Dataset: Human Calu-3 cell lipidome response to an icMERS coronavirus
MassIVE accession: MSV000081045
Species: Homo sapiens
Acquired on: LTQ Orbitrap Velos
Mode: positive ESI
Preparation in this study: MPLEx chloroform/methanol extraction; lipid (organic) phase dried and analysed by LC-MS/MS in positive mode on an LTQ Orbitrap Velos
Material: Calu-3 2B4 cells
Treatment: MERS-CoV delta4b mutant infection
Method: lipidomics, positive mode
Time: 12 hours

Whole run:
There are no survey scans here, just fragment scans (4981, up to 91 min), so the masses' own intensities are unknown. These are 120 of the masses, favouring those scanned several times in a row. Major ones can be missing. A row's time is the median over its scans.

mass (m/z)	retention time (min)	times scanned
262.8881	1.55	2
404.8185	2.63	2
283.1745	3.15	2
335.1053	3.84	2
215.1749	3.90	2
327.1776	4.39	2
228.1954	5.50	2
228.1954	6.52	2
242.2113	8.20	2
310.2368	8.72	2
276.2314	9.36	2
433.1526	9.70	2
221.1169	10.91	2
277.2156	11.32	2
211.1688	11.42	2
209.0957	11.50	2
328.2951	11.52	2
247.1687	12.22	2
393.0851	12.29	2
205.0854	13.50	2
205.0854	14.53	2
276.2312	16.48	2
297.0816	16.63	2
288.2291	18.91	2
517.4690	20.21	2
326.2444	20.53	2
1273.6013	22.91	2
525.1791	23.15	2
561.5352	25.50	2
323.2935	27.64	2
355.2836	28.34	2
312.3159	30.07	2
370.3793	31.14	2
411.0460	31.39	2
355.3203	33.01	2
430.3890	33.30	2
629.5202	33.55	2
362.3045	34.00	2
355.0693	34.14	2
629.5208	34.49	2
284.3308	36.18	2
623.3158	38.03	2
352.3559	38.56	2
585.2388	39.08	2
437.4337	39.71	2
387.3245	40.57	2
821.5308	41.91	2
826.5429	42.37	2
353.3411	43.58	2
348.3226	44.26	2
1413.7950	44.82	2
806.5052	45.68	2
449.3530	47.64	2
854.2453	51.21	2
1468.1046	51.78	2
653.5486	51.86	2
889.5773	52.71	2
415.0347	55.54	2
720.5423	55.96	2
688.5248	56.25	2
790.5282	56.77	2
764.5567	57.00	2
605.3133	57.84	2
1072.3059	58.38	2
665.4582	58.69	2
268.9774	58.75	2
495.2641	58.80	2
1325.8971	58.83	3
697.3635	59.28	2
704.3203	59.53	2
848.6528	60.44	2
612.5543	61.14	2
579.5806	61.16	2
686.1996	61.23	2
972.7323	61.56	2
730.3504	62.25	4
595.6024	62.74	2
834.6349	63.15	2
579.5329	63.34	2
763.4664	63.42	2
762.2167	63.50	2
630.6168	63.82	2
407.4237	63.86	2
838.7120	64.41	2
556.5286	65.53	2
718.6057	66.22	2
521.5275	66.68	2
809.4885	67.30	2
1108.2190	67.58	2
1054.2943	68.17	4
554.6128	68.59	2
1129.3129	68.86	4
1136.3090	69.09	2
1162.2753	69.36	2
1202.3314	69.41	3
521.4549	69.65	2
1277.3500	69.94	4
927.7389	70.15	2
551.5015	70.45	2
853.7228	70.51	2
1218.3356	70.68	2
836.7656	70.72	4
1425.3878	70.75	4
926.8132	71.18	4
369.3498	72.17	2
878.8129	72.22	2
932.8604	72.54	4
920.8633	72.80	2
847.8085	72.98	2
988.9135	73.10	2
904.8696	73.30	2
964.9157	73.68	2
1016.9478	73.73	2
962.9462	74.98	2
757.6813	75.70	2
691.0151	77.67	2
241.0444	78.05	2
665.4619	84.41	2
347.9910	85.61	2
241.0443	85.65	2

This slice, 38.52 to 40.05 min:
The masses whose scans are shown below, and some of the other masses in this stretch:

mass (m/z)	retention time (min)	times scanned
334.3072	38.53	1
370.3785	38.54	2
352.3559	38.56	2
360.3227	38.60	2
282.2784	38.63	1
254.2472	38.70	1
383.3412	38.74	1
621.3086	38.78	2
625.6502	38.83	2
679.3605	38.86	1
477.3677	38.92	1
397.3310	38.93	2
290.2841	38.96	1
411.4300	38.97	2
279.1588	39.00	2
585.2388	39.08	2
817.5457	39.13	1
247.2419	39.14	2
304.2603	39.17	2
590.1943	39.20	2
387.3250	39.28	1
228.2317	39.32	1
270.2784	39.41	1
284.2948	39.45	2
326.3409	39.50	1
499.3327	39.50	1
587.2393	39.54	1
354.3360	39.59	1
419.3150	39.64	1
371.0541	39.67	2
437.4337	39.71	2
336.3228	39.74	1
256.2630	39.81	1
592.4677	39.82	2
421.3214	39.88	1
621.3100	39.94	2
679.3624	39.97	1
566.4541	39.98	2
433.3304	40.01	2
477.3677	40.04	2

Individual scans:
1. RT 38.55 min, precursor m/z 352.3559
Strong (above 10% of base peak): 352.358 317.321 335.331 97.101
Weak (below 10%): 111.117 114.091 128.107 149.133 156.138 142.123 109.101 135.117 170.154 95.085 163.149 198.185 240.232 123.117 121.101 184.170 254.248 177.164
Ion formula C23H46NO+; adduct and structure open. Estimated probability 1.00. Class: Fatty Acyls.
Peak assignments: m/z 95.085 C7H11+; m/z 97.101 C7H13+; m/z 109.101 C8H13+; m/z 111.117 C8H15+; m/z 114.091 C6H12NO+; m/z 121.101 C9H13+; m/z 123.117 C9H15+; m/z 128.107 C7H14NO+; m/z 135.117 C10H15+; m/z 142.123 C8H16NO+; m/z 149.133 C11H17+; m/z 156.138 C9H18NO+; m/z 163.149 C12H19+; m/z 170.154 C10H20NO+; m/z 177.164 C13H21+; m/z 184.170 C11H22NO+; m/z 198.185 C12H24NO+; m/z 240.232 C15H30NO+; m/z 254.248 C16H32NO+ loss of C7H14; m/z 317.321 C23H41+ loss of H2O + NH3; m/z 335.331 C23H43O+ loss of NH3; m/z 352.358 C23H46NO+ precursor

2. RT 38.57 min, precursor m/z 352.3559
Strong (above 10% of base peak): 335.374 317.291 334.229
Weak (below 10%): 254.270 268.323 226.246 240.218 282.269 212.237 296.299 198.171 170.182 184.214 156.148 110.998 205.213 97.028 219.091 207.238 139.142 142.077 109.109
Ion formula C23H46NO+; adduct and structure open. This scan alone may not settle the call. Some main peaks are unassigned, so the spectrum may be mixed.

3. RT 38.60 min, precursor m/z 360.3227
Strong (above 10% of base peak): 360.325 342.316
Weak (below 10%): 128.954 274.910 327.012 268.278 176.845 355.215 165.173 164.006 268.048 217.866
Ion formula C22H43NNaO+; adduct and structure open. Another ion of the same compound would help confirm this.

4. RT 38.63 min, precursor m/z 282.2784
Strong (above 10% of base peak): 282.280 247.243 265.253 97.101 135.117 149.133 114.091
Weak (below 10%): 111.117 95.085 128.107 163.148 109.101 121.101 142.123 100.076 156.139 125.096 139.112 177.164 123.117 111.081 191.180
FA 18:1 amide, C18H35NO, [M+H]+ (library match). The chain is known only by its carbons and double bonds. (fatty acid amide).
Peak assignments: m/z 95.085 C7H11+; m/z 97.101 C7H13+; m/z 100.076 C5H10NO+; m/z 109.101 C8H13+; m/z 111.081 C7H11O+; m/z 111.117 C8H15+; m/z 114.091 C6H12NO+; m/z 121.101 C9H13+; m/z 123.117 C9H15+; m/z 125.096 C8H13O+; m/z 128.107 C7H14NO+; m/z 135.117 C10H15+; m/z 139.112 C9H15O+; m/z 142.123 C8H16NO+; m/z 149.133 C11H17+; m/z 156.139 C9H18NO+; m/z 247.243 C18H31+ loss of H2O + NH3; m/z 265.253 C18H33O+ loss of NH3; m/z 282.280 C18H36NO+ precursor

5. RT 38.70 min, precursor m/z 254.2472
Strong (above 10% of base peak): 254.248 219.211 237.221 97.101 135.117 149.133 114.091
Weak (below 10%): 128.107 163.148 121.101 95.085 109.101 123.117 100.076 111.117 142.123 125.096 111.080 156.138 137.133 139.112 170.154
Likely formula C16H31NO ([M+H]+, ion C16H32NO+). Estimated probability 0.91. Class: Fatty Acyls.
Peak assignments: m/z 95.085 C7H11+; m/z 97.101 C7H13+; m/z 100.076 C5H10NO+; m/z 109.101 C8H13+; m/z 111.080 C7H11O+; m/z 111.117 C8H15+; m/z 114.091 C6H12NO+; m/z 121.101 C9H13+; m/z 123.117 C9H15+; m/z 125.096 C8H13O+; m/z 128.107 C7H14NO+; m/z 135.117 C10H15+; m/z 137.133 C10H17+; m/z 139.112 C9H15O+; m/z 142.123 C8H16NO+; m/z 156.138 C9H18NO+ loss of C7H14; m/z 170.154 C10H20NO+ loss of C6H12; m/z 219.211 C16H27+ loss of H2O + NH3; m/z 237.221 C16H29O+ loss of NH3; m/z 254.248 C16H32NO+ precursor

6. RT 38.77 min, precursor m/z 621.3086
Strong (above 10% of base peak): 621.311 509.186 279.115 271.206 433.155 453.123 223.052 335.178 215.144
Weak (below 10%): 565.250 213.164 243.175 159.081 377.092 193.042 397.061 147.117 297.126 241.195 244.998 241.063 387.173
Likely formula C33H50O7P2 ([M+H]+, ion C33H51O7P2+). Estimated probability 0.96. Class: Benzene and substituted derivatives.
Peak assignments: m/z 147.117 C11H15+; m/z 159.081 C11H11O+; m/z 213.164 C16H21+; m/z 215.144 C15H19O+; m/z 223.052 C11H12O3P+; m/z 241.195 C18H25+; m/z 243.175 C17H23O+; m/z 244.998 C5H11O7P2+; m/z 271.206 C19H27O+; m/z 279.115 C15H20O3P+; m/z 297.126 C15H22O4P+; m/z 335.178 C19H28O3P+; m/z 377.092 C15H23O7P2+; m/z 397.061 C17H19O7P2+; m/z 433.155 C19H31O7P2+; m/z 453.123 C21H27O7P2+; m/z 509.186 C25H35O7P2+; m/z 565.250 C29H43O7P2+ loss of C4H8; m/z 621.311 C33H51O7P2+ precursor

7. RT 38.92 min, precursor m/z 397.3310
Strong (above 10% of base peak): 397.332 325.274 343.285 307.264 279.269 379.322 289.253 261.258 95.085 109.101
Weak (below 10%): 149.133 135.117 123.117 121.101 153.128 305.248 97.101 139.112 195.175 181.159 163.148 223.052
Ion formula C24H45O4+; adduct and structure open. Estimated probability 0.95.
Peak assignments: m/z 95.085 C7H11+; m/z 97.101 C7H13+; m/z 109.101 C8H13+; m/z 121.101 C9H13+; m/z 123.117 C9H15+; m/z 135.117 C10H15+; m/z 139.112 C9H15O+; m/z 149.133 C11H17+; m/z 153.128 C10H17O+; m/z 163.148 C12H19+; m/z 181.159 C12H21O+; m/z 195.175 C13H23O+; m/z 261.258 C19H33+; m/z 279.269 C19H35O+; m/z 307.264 C20H35O2+ loss of C4H10O2; m/z 325.274 C20H37O3+ loss of C4H8O; m/z 343.285 C20H39O4+ loss of C4H6; m/z 379.322 C24H43O3+ loss of H2O; m/z 397.332 C24H45O4+ precursor

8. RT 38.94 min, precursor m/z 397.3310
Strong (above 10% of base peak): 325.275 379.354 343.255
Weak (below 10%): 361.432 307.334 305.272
Ion formula C24H45O4+; adduct and structure open. This scan alone may not settle the call. Estimated probability 0.93.
Peak assignments: m/z 325.275 C20H37O3+ loss of C4H8O

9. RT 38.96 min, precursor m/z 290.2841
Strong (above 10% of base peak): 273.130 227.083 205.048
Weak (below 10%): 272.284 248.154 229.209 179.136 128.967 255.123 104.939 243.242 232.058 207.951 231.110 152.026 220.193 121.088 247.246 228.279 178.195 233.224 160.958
Ion formula probably C20H36N+. This scan alone may not settle the call. Some main peaks are unassigned, so the spectrum may be mixed.

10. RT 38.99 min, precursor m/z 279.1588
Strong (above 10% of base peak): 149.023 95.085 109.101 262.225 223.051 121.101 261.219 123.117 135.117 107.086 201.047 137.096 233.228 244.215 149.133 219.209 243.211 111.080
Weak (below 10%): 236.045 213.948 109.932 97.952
Likely formula C16H22O4 ([M+H]+, ion C16H23O4+). Estimated probability 0.95. Class: Benzene and substituted derivatives.
Peak assignments: m/z 95.085 C7H11+; m/z 107.086 C8H11+; m/z 109.101 C8H13+; m/z 111.080 C7H11O+; m/z 121.101 C9H13+; m/z 123.117 C9H15+; m/z 135.117 C10H15+; m/z 137.096 C9H13O+; m/z 149.023 C8H5O3+; m/z 149.133 C11H17+

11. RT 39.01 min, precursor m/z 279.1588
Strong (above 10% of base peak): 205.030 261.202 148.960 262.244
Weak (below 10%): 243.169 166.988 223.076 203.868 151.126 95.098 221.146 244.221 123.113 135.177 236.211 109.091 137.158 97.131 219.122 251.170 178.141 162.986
Ion formula C16H23O4+; adduct and structure open. This scan alone may not settle the call. Some main peaks are unassigned, so the spectrum may be mixed.

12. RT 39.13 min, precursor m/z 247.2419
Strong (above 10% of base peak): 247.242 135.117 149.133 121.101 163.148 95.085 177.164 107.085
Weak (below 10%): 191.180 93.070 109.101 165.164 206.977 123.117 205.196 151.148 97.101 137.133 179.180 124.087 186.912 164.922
Ion formula C18H31+; adduct and structure open. Estimated probability 1.00.
Peak assignments: m/z 93.070 C7H9+; m/z 95.085 C7H11+; m/z 97.101 C7H13+; m/z 107.085 C8H11+; m/z 109.101 C8H13+; m/z 121.101 C9H13+; m/z 123.117 C9H15+; m/z 135.117 C10H15+; m/z 137.133 C10H17+; m/z 149.133 C11H17+ loss of C7H14; m/z 151.148 C11H19+ loss of C7H12; m/z 163.148 C12H19+ loss of C6H12; m/z 165.164 C12H21+ loss of C6H10; m/z 177.164 C13H21+ loss of C5H10; m/z 191.180 C14H23+ loss of C4H8; m/z 205.196 C15H25+ loss of C3H6; m/z 247.242 C18H31+ precursor

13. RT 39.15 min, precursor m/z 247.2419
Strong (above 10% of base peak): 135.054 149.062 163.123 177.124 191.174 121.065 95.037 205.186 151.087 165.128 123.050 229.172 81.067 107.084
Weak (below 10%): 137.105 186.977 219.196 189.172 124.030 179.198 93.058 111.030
Ion formula C18H31+; adduct and structure open. This scan alone may not settle the call. Some main peaks are unassigned, so the spectrum may be mixed.

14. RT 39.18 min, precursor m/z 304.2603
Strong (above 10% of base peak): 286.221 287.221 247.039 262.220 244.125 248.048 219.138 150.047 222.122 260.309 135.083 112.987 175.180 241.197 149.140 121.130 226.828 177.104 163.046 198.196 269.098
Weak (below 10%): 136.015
Ion formula C18H35NNaO+; adduct and structure open. Another ion of the same compound would help confirm this. Some main peaks are unassigned, so the spectrum may be mixed.

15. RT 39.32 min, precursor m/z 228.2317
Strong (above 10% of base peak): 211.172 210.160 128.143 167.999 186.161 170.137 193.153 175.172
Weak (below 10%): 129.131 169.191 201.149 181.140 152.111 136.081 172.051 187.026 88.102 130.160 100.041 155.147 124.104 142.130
Ion formula probably C14H30NO+. Some main peaks are unassigned, so the spectrum may be mixed.

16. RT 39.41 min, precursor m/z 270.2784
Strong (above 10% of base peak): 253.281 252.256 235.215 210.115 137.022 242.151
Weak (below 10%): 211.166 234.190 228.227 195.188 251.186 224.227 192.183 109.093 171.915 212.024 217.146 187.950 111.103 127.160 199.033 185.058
Ion formula probably C17H36NO+. This scan alone may not settle the call. Some main peaks are unassigned, so the spectrum may be mixed.

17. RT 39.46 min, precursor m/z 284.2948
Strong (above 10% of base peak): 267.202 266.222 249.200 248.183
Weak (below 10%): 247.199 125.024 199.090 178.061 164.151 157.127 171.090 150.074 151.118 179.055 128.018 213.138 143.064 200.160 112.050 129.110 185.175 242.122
Ion formula probably C18H38NO+. This scan alone may not settle the call. Some main peaks are unassigned, so the spectrum may be mixed.

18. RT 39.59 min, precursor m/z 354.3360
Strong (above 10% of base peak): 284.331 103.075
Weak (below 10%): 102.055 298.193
Likely formula C22H43NO2 ([M+H]+, ion C22H44NO2+). Estimated probability 0.73.
Peak assignments: m/z 103.075 C5H11O2+; m/z 284.331 C19H42N+ loss of C3H2O2

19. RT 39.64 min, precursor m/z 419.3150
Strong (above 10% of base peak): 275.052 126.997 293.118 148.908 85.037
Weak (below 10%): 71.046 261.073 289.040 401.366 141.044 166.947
Ion formula probably C26H43O4+. This scan alone may not settle the call. Some main peaks are unassigned, so the spectrum may be mixed.

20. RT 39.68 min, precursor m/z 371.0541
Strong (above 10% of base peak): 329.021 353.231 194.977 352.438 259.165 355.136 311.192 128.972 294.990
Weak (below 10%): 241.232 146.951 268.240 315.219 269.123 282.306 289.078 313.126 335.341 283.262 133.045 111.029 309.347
Reads as metal adduct ion. This scan alone may not settle the call. Estimated probability 0.76.

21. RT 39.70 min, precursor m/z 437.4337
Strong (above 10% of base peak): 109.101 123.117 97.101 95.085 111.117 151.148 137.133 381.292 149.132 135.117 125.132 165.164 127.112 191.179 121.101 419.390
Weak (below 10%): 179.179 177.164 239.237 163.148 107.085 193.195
Likely formula C29H56O2 ([M+H]+, ion C29H57O2+). Estimated probability 0.85.
Peak assignments: m/z 95.085 C7H11+; m/z 97.101 C7H13+; m/z 107.085 C8H11+; m/z 109.101 C8H13+; m/z 111.117 C8H15+; m/z 121.101 C9H13+; m/z 123.117 C9H15+; m/z 125.132 C9H17+; m/z 127.112 C8H15O+; m/z 135.117 C10H15+; m/z 137.133 C10H17+; m/z 149.132 C11H17+; m/z 151.148 C11H19+; m/z 163.148 C12H19+; m/z 165.164 C12H21+; m/z 177.164 C13H21+; m/z 179.179 C13H23+; m/z 191.179 C14H23+; m/z 193.195 C14H25+; m/z 239.237 C16H31O+

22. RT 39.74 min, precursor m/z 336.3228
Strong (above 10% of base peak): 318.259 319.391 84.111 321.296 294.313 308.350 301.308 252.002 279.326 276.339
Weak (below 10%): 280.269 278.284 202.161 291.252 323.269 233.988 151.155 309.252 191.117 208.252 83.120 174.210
Ion formula probably C20H43NNaO+. Another ion of the same compound would help confirm this. Some main peaks are unassigned, so the spectrum may be mixed.

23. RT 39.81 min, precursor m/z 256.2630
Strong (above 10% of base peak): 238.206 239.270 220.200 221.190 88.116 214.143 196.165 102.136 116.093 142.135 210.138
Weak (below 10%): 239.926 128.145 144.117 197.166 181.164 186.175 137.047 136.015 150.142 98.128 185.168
Ion formula probably C16H34NO+. This scan alone may not settle the call. Some main peaks are unassigned, so the spectrum may be mixed.

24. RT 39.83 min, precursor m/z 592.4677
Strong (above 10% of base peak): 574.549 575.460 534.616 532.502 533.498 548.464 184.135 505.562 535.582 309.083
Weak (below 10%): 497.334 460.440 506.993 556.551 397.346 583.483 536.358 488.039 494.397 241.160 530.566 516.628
Ion formula C32H67NO6P+; adduct and structure open. This scan alone may not settle the call. Some main peaks are unassigned, so the spectrum may be mixed.

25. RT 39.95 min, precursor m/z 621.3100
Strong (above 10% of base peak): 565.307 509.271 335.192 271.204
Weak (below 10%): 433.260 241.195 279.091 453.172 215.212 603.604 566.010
Ion formula C33H51O7P2+; adduct and structure open. This scan alone may not settle the call.

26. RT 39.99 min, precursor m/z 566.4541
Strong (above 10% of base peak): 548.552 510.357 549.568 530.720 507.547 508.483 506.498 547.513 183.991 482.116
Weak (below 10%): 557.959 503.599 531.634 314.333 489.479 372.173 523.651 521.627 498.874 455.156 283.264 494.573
Ion formula C30H65NO6P+; adduct and structure open. This scan alone may not settle the call. Some main peaks are unassigned, so the spectrum may be mixed.

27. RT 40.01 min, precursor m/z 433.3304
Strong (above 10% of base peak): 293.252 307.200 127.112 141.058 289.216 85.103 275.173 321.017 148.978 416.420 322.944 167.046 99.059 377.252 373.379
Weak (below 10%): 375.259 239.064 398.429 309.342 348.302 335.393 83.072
Ion formula probably C27H45O4+. Some main peaks are unassigned, so the spectrum may be mixed.

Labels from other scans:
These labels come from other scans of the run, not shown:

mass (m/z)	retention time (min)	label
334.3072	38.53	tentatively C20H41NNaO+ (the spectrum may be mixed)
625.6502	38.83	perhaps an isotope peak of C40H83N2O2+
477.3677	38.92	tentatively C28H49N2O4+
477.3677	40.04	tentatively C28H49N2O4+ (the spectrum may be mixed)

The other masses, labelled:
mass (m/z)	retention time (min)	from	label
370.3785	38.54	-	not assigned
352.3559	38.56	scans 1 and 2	C23H46NO+
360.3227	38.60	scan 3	probably C22H43NNaO+
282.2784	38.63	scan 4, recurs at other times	putatively FA 18:1 amide, C18H35NO [M+H]+, usually a lab contaminant (perhaps background, or a peak's tail)
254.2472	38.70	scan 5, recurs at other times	probably C16H31NO [M+H]+ (perhaps background, or a peak's tail)
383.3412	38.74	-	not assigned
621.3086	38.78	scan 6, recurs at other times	probably C33H50O7P2 [M+H]+ (perhaps background, or a peak's tail)
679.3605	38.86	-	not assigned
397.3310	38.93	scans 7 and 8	C24H45O4+
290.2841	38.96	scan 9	tentatively C20H36N+ (the spectrum may be mixed)
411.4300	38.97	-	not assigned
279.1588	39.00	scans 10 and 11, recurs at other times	probably C16H22O4 [M+H]+ (perhaps background, or a peak's tail)
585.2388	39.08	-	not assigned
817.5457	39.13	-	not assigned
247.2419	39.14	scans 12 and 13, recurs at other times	C18H31+ (perhaps background, or a peak's tail)
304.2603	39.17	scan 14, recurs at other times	probably C18H35NNaO+ (the spectrum may be mixed) (perhaps background, or a peak's tail)
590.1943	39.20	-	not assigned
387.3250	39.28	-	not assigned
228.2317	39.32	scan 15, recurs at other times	tentatively C14H30NO+ (the spectrum may be mixed) (perhaps background, or a peak's tail)
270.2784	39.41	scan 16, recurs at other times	tentatively C17H36NO+ (the spectrum may be mixed) (perhaps background, or a peak's tail)
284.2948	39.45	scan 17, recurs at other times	tentatively C18H38NO+ (the spectrum may be mixed) (perhaps background, or a peak's tail)
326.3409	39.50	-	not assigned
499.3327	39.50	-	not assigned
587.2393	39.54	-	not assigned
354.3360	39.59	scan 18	probably C22H43NO2 [M+H]+
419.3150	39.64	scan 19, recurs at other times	tentatively C26H43O4+ (the spectrum may be mixed) (perhaps background, or a peak's tail)
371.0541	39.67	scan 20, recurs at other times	probably a metal adduct ion (perhaps background, or a peak's tail)
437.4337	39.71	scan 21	probably C29H56O2 [M+H]+
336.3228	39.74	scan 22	tentatively C20H43NNaO+ (the spectrum may be mixed)
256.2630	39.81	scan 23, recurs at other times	tentatively C16H34NO+ (the spectrum may be mixed) (perhaps background, or a peak's tail)
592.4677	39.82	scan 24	probably C32H67NO6P+ (the spectrum may be mixed)
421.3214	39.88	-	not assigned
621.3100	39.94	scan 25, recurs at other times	probably C33H51O7P2+ (perhaps background, or a peak's tail)
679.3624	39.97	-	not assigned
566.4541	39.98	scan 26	probably C30H65NO6P+ (the spectrum may be mixed)
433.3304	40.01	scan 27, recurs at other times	tentatively C27H45O4+ (the spectrum may be mixed) (perhaps background, or a peak's tail)